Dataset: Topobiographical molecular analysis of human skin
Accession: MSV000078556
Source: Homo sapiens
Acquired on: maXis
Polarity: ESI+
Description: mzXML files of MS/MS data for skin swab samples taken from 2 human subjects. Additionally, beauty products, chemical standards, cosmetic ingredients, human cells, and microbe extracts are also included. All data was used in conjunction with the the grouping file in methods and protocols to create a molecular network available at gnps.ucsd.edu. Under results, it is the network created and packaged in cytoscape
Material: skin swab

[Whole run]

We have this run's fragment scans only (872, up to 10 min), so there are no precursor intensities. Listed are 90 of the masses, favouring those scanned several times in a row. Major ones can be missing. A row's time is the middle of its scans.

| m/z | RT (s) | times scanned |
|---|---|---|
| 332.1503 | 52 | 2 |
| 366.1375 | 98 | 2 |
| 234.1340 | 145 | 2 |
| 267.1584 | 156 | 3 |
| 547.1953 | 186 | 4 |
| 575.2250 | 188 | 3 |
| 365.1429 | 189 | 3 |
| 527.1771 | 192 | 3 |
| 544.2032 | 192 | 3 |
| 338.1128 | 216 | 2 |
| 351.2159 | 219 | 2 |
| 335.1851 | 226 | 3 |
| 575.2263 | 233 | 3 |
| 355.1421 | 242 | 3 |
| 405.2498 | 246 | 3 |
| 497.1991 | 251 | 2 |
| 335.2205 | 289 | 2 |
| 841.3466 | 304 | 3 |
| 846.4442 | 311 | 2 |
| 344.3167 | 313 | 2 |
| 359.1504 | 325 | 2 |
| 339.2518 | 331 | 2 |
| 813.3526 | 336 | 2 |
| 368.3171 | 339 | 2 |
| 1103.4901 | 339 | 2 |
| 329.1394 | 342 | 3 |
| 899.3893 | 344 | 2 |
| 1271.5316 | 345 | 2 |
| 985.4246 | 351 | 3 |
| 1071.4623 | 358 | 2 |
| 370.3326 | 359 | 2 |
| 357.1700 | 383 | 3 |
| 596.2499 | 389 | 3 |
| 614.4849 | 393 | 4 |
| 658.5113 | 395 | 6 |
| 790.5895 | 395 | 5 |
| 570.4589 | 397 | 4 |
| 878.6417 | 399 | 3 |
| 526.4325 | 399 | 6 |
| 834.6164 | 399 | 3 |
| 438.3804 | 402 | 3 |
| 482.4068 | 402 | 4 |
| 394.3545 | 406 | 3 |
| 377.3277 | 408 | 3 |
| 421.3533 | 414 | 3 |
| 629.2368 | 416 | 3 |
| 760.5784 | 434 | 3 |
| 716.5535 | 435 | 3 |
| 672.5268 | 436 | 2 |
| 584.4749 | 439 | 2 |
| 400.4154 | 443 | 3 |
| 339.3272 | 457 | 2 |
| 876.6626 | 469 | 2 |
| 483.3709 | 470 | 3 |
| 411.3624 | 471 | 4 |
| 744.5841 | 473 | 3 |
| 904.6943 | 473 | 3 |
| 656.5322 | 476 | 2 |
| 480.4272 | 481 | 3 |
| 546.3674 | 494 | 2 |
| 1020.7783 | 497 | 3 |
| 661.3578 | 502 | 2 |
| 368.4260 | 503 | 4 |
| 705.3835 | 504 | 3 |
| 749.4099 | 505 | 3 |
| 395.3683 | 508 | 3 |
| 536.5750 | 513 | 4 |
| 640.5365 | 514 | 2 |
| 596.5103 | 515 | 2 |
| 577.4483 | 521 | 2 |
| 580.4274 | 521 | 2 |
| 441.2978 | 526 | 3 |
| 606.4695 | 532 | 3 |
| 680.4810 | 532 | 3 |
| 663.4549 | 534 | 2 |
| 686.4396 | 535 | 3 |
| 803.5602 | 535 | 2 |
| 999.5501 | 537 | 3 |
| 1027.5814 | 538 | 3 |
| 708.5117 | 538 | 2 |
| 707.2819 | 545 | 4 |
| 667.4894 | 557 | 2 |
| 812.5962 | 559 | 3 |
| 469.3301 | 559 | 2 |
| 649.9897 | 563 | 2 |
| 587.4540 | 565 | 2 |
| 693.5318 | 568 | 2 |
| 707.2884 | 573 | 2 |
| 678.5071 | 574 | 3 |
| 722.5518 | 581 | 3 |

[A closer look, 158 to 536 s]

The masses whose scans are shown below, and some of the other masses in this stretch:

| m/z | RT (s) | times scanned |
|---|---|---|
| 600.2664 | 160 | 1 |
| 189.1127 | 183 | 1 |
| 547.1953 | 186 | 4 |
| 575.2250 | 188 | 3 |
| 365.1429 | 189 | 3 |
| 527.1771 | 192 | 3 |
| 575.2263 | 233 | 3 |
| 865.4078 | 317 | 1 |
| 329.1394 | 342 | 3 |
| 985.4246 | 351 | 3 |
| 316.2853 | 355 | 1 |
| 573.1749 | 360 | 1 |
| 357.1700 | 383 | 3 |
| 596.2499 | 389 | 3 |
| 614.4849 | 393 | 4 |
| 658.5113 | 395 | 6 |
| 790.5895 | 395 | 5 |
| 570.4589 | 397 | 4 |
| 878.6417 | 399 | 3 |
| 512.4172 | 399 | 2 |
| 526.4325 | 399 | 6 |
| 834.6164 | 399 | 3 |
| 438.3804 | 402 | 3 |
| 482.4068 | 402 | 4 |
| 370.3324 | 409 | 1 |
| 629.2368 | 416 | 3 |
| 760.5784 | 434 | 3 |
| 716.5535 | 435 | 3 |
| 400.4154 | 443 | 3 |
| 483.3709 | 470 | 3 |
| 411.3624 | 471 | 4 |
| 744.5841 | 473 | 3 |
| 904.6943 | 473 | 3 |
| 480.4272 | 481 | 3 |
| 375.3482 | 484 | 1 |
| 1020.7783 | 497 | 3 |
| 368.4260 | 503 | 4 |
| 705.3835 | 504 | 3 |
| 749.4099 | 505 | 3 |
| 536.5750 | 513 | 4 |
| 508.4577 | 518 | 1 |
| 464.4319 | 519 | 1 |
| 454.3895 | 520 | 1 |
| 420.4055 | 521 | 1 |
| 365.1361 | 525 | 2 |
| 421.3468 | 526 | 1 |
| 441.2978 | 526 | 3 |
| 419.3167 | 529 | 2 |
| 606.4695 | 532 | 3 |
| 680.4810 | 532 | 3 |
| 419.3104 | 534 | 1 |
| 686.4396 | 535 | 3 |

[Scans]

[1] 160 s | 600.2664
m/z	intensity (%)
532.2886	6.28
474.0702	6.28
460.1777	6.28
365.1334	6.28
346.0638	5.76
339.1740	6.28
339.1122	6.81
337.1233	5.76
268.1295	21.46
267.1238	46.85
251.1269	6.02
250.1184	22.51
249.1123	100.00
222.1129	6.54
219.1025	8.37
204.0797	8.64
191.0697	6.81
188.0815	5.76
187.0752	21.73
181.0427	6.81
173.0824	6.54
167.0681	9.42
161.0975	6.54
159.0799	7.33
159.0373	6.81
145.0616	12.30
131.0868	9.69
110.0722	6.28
Composition C28H42NO13+; not identified further.
Assigned peaks:
- 460.1777 C20H30NO11+
- 346.0638 C9H16NO13+
- 337.1233 C17H21O7+
- 251.1269 C14H19O4+
- 249.1123 C14H17O4+
- 222.1129 C12H16NO3+
- 204.0797 C15H10N+
- 191.0697 C11H11O3+
- 187.0752 C12H11O2+
- 167.0681 C9H11O3+
- 159.0799 C11H11O+

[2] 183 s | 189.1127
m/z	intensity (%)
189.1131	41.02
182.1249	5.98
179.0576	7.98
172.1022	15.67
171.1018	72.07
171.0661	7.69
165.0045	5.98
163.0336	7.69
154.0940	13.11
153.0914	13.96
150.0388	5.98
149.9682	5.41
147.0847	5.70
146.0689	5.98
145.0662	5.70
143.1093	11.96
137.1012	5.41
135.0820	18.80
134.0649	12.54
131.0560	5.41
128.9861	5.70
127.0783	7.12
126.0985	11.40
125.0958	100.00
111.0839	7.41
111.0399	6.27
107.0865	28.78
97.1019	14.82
C9H17O4+; most likely C9H16O4 as [M+H]+. No structure assigned.
Structure candidates for C9H16O4 [M+H]+, most likely first:
- Azelaic acid, O=C(O)CCCCCCCC(=O)O: 0.38
- none of these: 0.62
Assigned peaks:
- 189.1131 precursor
- 171.1018 C9H15O3+
- 153.0914 C9H13O2+
- 125.0958 C8H13O+
- 107.0865 C8H11+
- 97.1019 C7H13+

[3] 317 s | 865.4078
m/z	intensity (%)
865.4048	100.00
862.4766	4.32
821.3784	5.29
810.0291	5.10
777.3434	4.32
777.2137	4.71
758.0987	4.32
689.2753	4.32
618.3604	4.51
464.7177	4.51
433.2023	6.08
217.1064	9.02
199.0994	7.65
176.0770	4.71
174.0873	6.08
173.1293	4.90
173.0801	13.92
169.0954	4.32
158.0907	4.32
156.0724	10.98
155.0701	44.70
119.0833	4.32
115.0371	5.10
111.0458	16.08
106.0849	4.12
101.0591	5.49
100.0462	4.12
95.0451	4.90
Composition C40H65O20+; not identified further. This ion alone may not settle the call.
Assigned peaks:
- 865.4048 precursor
- 821.3784 C38H61O19+
- 777.3434 C36H57O18+
- 689.2753 C28H49O19+
- 217.1064 C10H17O5+
- 173.0801 C8H13O4+
- 155.0701 C8H11O3+
- 119.0833 C9H11+
- 115.0371 C5H7O3+
- 101.0591 C5H9O2+

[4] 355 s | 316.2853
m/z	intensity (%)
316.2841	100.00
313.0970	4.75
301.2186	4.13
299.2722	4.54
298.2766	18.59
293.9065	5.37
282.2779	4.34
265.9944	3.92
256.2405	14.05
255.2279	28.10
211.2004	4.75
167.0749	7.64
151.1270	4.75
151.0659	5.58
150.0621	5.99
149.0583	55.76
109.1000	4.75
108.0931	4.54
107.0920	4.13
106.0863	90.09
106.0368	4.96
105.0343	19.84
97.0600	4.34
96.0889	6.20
C18H38NO3+; most likely C18H37NO3 as [M+H]+. No structure assigned.
Structure candidates for C18H37NO3 [M+H]+, most likely first:
- N,N-bis(2-hydroxyethyl)tetradecanamide, CCCCCCCCCCCCCC(=O)N(CCO)CCO: 0.38
- none of these: 0.62
Assigned peaks:
- 316.2841 precursor
- 255.2279 C16H31O2+
- 109.1000 C8H13+
- 106.0863 C4H12NO2+

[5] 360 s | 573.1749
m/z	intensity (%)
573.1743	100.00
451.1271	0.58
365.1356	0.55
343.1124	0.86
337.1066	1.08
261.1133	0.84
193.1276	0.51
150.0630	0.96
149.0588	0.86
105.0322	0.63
C30H30NaO10+; most likely C30H30O10 as [M+Na]+. No structure assigned. This ion alone may not settle the call.
Assigned peaks:
- 573.1743 precursor
- 261.1133 C15H17O4+
- 149.0588 C9H9O2+

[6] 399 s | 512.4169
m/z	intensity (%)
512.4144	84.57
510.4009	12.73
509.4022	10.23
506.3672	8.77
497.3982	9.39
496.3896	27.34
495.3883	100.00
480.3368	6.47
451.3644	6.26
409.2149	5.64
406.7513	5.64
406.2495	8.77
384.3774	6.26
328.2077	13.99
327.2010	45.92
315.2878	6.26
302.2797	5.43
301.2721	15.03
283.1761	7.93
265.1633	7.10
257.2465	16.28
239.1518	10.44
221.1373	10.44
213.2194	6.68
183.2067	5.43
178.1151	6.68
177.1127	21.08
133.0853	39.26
C26H58NO8+; most likely C26H54O8 as [M+NH4]+. No structure assigned.
Structure candidates for C26H54O8 [M+NH4]+, most likely first:
- Dodecylheptaglycol, CCCCCCCCCCCCOCCOCCOCCOCCOCCOCCOCCO: 0.42
- none of these: 0.58
Assigned peaks:
- 512.4144 precursor
- 495.3883 C26H55O8+
- 451.3644 C24H51O7+
- 384.3774 C24H50NO2+
- 327.2010 C14H31O8+
- 283.1761 C12H27O7+
- 265.1633 C12H25O6+
- 257.2465 C16H33O2+
- 221.1373 C10H21O5+
- 213.2194 C14H29O+
- 177.1127 C8H17O4+
- 133.0853 C6H13O3+

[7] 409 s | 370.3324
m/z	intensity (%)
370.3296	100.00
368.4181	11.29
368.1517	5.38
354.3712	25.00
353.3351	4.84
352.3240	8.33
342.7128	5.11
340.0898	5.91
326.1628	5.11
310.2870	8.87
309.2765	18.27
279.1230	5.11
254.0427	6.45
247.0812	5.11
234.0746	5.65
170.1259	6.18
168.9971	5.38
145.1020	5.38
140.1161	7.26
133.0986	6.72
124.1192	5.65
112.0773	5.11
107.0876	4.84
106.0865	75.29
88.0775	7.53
Composition C22H44NO3+; not identified further.
Assigned peaks:
- 370.3296 precursor
- 309.2765 C20H37O2+
- 145.1020 C11H13+
- 133.0986 C10H13+
- 106.0865 C4H12NO2+

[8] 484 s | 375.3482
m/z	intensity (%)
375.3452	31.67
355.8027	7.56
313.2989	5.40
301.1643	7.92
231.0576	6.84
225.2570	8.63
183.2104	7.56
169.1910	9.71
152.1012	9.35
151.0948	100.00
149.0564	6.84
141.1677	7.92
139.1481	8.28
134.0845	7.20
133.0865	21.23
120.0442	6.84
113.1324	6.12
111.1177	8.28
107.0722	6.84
C22H47O4+; most likely C22H46O4 as [M+H]+. No structure assigned.
Structure candidates for C22H46O4 [M+H]+, most likely first:
- 2-[2-(2-hexadecoxyethoxy)ethoxy]ethanol, CCCCCCCCCCCCCCCCOCCOCCOCCO: 0.52
- 2-[2-[2-(2-hexyldecoxy)ethoxy]ethoxy]ethanol, CCCCCCCCC(CCCCCC)COCCOCCOCCO: 0.05
- none of these: 0.43
Assigned peaks:
- 375.3452 precursor
- 225.2570 C16H33+
- 183.2104 C13H27+
- 151.0948 C6H15O4+
- 139.1481 C10H19+
- 113.1324 C8H17+
- 111.1177 C8H15+

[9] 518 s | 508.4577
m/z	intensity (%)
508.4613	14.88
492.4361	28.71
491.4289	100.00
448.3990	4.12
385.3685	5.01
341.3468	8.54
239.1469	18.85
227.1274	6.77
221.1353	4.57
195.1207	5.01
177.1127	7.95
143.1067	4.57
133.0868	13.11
C28H62NO6+; most likely C28H58O6 as [M+NH4]+. No structure assigned. Likely class: Organooxygen compounds. This scan alone may not settle the call.
Structure candidates for C28H58O6 [M+NH4]+, most likely first:
- 2-[2-[2-[2-(2-octadecoxyethoxy)ethoxy]ethoxy]ethoxy]ethanol, CCCCCCCCCCCCCCCCCCOCCOCCOCCOCCOCCO: 0.36
- none of these: 0.64
Assigned peaks:
- 491.4289 C28H59O6+
- 448.3990 C25H54NO5+
- 239.1469 C10H23O6+
- 221.1353 C10H21O5+
- 195.1207 C8H19O5+
- 143.1067 C8H15O2+

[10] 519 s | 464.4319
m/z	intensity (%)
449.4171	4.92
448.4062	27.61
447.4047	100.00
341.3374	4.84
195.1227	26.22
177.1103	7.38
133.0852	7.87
[M+NH4]+ of C26H54O5; a weak lead is 2-[2-[2-(2-octadecoxyethoxy)ethoxy]ethoxy]ethanol, CCCCCCCCCCCCCCCCCCOCCOCCOCCOCCO or something close to it.
Assigned peaks:
- 447.4047 C26H55O5+
- 195.1227 C8H19O5+

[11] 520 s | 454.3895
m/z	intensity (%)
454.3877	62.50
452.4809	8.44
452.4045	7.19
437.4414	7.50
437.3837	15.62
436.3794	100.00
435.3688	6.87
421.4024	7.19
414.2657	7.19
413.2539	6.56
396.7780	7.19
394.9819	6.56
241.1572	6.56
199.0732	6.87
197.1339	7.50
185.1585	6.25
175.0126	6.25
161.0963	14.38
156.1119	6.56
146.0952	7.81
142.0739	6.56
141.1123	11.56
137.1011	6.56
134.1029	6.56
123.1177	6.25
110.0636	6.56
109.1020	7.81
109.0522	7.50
Tentative composition C27H52NO4+.
Assigned peaks:
- 454.3877 precursor
- 436.3794 C27H50NO3+
- 241.1572 C17H21O+
- 161.0963 C11H13O+
- 146.0952 C10H12N+
- 123.1177 C9H15+
- 109.1020 C8H13+

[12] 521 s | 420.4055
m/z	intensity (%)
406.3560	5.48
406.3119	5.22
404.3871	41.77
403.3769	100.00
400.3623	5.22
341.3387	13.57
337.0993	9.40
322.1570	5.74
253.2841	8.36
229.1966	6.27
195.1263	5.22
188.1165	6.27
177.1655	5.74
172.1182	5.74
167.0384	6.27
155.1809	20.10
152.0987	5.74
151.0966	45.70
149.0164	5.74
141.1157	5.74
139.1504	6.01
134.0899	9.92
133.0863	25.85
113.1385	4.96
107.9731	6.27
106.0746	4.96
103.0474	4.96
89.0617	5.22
Tentative composition C24H54NO4+. This scan alone may not settle the call.
Structure candidates for C24H50O4 [M+NH4]+, most likely first:
- 2-[2-(2-octadecoxyethoxy)ethoxy]ethanol, CCCCCCCCCCCCCCCCCCOCCOCCOCCO: 0.28
- none of these: 0.72
Assigned peaks:
- 403.3769 C24H51O4+
- 341.3387 C22H45O2+
- 151.0966 C6H15O4+

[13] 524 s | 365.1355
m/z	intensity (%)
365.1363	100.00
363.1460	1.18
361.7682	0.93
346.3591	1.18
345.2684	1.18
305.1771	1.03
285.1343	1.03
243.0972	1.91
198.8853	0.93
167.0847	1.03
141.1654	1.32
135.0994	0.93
Tentative composition C20H22NaO5+. This scan alone may not settle the call.

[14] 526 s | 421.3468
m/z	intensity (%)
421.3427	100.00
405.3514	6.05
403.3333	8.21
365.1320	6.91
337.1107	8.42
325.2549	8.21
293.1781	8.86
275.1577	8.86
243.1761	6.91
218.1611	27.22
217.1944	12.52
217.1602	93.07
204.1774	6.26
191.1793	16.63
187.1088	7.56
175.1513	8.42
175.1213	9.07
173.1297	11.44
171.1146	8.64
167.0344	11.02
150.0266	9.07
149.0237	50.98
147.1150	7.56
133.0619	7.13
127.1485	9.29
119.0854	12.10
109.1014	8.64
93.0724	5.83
Tentative composition C30H45O+. This scan alone may not settle the call.

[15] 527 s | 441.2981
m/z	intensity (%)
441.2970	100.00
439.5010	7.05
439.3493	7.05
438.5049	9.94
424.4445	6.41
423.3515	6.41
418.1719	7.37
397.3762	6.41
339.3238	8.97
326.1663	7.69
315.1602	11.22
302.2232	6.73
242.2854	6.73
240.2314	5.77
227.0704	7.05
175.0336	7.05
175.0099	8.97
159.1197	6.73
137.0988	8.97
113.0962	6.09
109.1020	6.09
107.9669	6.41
Tentative composition C26H42NaO4+. This ion alone may not settle the call.

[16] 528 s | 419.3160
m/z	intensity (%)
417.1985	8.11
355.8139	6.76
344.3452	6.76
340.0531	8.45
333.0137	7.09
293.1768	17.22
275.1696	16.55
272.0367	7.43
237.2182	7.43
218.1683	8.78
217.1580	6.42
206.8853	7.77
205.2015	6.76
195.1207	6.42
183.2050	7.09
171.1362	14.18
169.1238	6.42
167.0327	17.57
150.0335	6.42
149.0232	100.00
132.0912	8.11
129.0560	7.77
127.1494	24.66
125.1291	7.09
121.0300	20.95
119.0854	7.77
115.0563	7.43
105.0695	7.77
Tentative composition C26H43O4+.
Structure candidates for C26H42O4 [M+H]+, most likely first:
- dinonan-4-yl benzene-1,2-dicarboxylate, CCCCCC(CCC)OC(=O)c1ccccc1C(=O)OC(CCC)CCCCC: 0.04
- bis(4,6-dimethylheptan-2-yl) benzene-1,2-dicarboxylate, CC(C)CC(C)CC(C)OC(=O)c1ccccc1C(=O)OC(C)CC(C)CC(C)C: 0.03
- dinonan-3-yl benzene-1,2-dicarboxylate, CCCCCCC(CC)OC(=O)c1ccccc1C(=O)OC(CC)CCCCCC: 0.03
- none of these: 0.90
Assigned peaks:
- 237.2182 C16H29O+
- 217.1580 C15H21O+
- 171.1362 C10H19O2+
- 167.0327 C8H7O4+
- 149.0232 C8H5O3+
- 119.0854 C9H11+
- 105.0695 C8H9+

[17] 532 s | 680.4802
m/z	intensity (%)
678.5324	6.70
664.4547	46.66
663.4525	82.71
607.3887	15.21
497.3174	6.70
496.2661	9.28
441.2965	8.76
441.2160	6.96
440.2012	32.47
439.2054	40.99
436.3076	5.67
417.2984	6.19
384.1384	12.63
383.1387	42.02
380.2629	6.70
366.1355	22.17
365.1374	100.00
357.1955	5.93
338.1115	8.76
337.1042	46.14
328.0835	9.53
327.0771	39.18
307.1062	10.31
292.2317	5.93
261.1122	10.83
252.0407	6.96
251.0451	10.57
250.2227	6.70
Tentative composition C42H67NO4P+. This scan alone may not settle the call.
Assigned peaks:
- 663.4525 C42H64O4P+
- 607.3887 C38H56O4P+
- 497.3174 C31H46O3P+
- 441.2160 C26H34O4P+
- 440.2012 C25H31NO4P+
- 439.2054 C26H32O4P+
- 383.1387 C22H24O4P+
- 307.1062 C16H20O4P+

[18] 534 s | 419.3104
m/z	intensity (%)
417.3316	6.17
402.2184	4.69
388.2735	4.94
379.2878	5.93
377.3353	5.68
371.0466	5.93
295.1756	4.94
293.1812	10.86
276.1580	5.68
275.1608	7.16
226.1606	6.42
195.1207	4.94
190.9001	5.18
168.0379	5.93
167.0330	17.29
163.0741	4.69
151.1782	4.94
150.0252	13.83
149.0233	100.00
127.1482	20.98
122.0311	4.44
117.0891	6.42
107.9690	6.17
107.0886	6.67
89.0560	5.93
C26H43O4+; most likely C26H42O4 as [M+H]+. No structure assigned. This scan alone may not settle the call.
Structure candidates for C26H42O4 [M+H]+, most likely first:
- Diisononyl phthalate, CC(C)CCCCCCOC(=O)c1ccccc1C(=O)OCCCCCCC(C)C: 0.19
- Bis(3,5,5-trimethylhexyl) phthalate, CC(CCOC(=O)c1ccccc1C(=O)OCCC(C)CC(C)(C)C)CC(C)(C)C: 0.08
- Di(2,6-dimethyl-4-heptyl) phthalate, CC(C)CC(CC(C)C)OC(=O)c1ccccc1C(=O)OC(CC(C)C)CC(C)C: 0.07
- bis(2,6-dimethylheptan-2-yl) benzene-1,2-dicarboxylate, CC(C)CCCC(C)(C)OC(=O)c1ccccc1C(=O)OC(C)(C)CCCC(C)C: 0.03
- none of these: 0.63
Assigned peaks:
- 275.1608 C17H23O3+
- 167.0330 C8H7O4+
- 163.0741 C10H11O2+
- 149.0233 C8H5O3+
- 127.1482 C9H19+
- 117.0891 C6H13O2+

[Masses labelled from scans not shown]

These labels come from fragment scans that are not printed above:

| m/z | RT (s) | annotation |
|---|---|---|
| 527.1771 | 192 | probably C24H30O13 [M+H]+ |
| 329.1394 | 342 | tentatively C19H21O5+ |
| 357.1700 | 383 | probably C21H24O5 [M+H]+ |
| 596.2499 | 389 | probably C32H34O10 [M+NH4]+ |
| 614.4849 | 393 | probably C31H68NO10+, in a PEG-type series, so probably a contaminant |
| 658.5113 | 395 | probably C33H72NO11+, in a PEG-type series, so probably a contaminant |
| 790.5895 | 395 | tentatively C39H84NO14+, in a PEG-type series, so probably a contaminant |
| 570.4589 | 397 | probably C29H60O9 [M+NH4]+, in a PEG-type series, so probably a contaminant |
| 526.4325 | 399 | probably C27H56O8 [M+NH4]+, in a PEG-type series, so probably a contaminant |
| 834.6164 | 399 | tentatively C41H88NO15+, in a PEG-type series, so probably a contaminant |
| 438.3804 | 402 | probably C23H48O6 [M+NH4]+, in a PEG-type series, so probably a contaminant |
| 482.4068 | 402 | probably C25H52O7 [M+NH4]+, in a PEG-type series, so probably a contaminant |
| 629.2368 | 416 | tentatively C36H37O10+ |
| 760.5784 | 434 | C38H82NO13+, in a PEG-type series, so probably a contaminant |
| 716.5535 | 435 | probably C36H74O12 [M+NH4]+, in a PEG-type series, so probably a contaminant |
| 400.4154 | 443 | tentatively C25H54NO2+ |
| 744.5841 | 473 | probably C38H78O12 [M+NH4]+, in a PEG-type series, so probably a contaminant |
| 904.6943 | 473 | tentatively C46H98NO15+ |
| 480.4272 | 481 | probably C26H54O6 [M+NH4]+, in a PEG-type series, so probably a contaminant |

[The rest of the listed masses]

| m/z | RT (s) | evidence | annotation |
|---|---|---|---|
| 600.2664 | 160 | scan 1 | C28H42NO13+ |
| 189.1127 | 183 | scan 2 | probably C9H16O4 [M+H]+ |
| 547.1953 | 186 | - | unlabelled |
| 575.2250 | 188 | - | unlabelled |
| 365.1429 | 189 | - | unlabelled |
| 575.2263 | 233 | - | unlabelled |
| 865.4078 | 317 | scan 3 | probably C40H65O20+ |
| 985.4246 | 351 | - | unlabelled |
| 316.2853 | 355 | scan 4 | probably C18H37NO3 [M+H]+ |
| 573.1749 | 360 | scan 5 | probably C30H30O10 [M+Na]+ |
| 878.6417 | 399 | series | probably an ethoxylated polymer, one of a series 44.026 Da apart in neutral mass |
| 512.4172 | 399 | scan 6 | probably C26H54O8 [M+NH4]+, in a PEG-type series, so probably a contaminant |
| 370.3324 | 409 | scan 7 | C22H44NO3+ |
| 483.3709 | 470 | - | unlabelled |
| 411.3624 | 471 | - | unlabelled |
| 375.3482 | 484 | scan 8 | probably C22H46O4 [M+H]+ |
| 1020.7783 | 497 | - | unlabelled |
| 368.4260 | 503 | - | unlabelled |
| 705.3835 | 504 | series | probably an ethoxylated polymer, one of a series 44.026 Da apart in neutral mass |
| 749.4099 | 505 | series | probably an ethoxylated polymer, one of a series 44.026 Da apart in neutral mass |
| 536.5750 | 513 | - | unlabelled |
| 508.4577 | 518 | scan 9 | probably C28H58O6 [M+NH4]+, in a PEG-type series, so probably a contaminant |
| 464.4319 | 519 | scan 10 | tentatively 2-[2-[2-(2-octadecoxyethoxy)ethoxy]ethoxy]ethanol or an isomer, C26H54O5 [M+NH4]+, usually a lab contaminant |
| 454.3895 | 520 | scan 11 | tentatively C27H52NO4+ |
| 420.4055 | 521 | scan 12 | tentatively C24H54NO4+, in a PEG-type series, so probably a contaminant |
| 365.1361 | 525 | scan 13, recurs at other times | tentatively C20H22NaO5+ (perhaps background, or a peak's tail) |
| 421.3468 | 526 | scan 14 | tentatively C30H45O+ |
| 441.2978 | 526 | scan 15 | tentatively C26H42NaO4+ |
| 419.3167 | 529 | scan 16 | tentatively C26H43O4+ |
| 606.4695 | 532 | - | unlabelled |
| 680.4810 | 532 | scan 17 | tentatively C42H67NO4P+ |
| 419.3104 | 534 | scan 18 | probably C26H42O4 [M+H]+ |
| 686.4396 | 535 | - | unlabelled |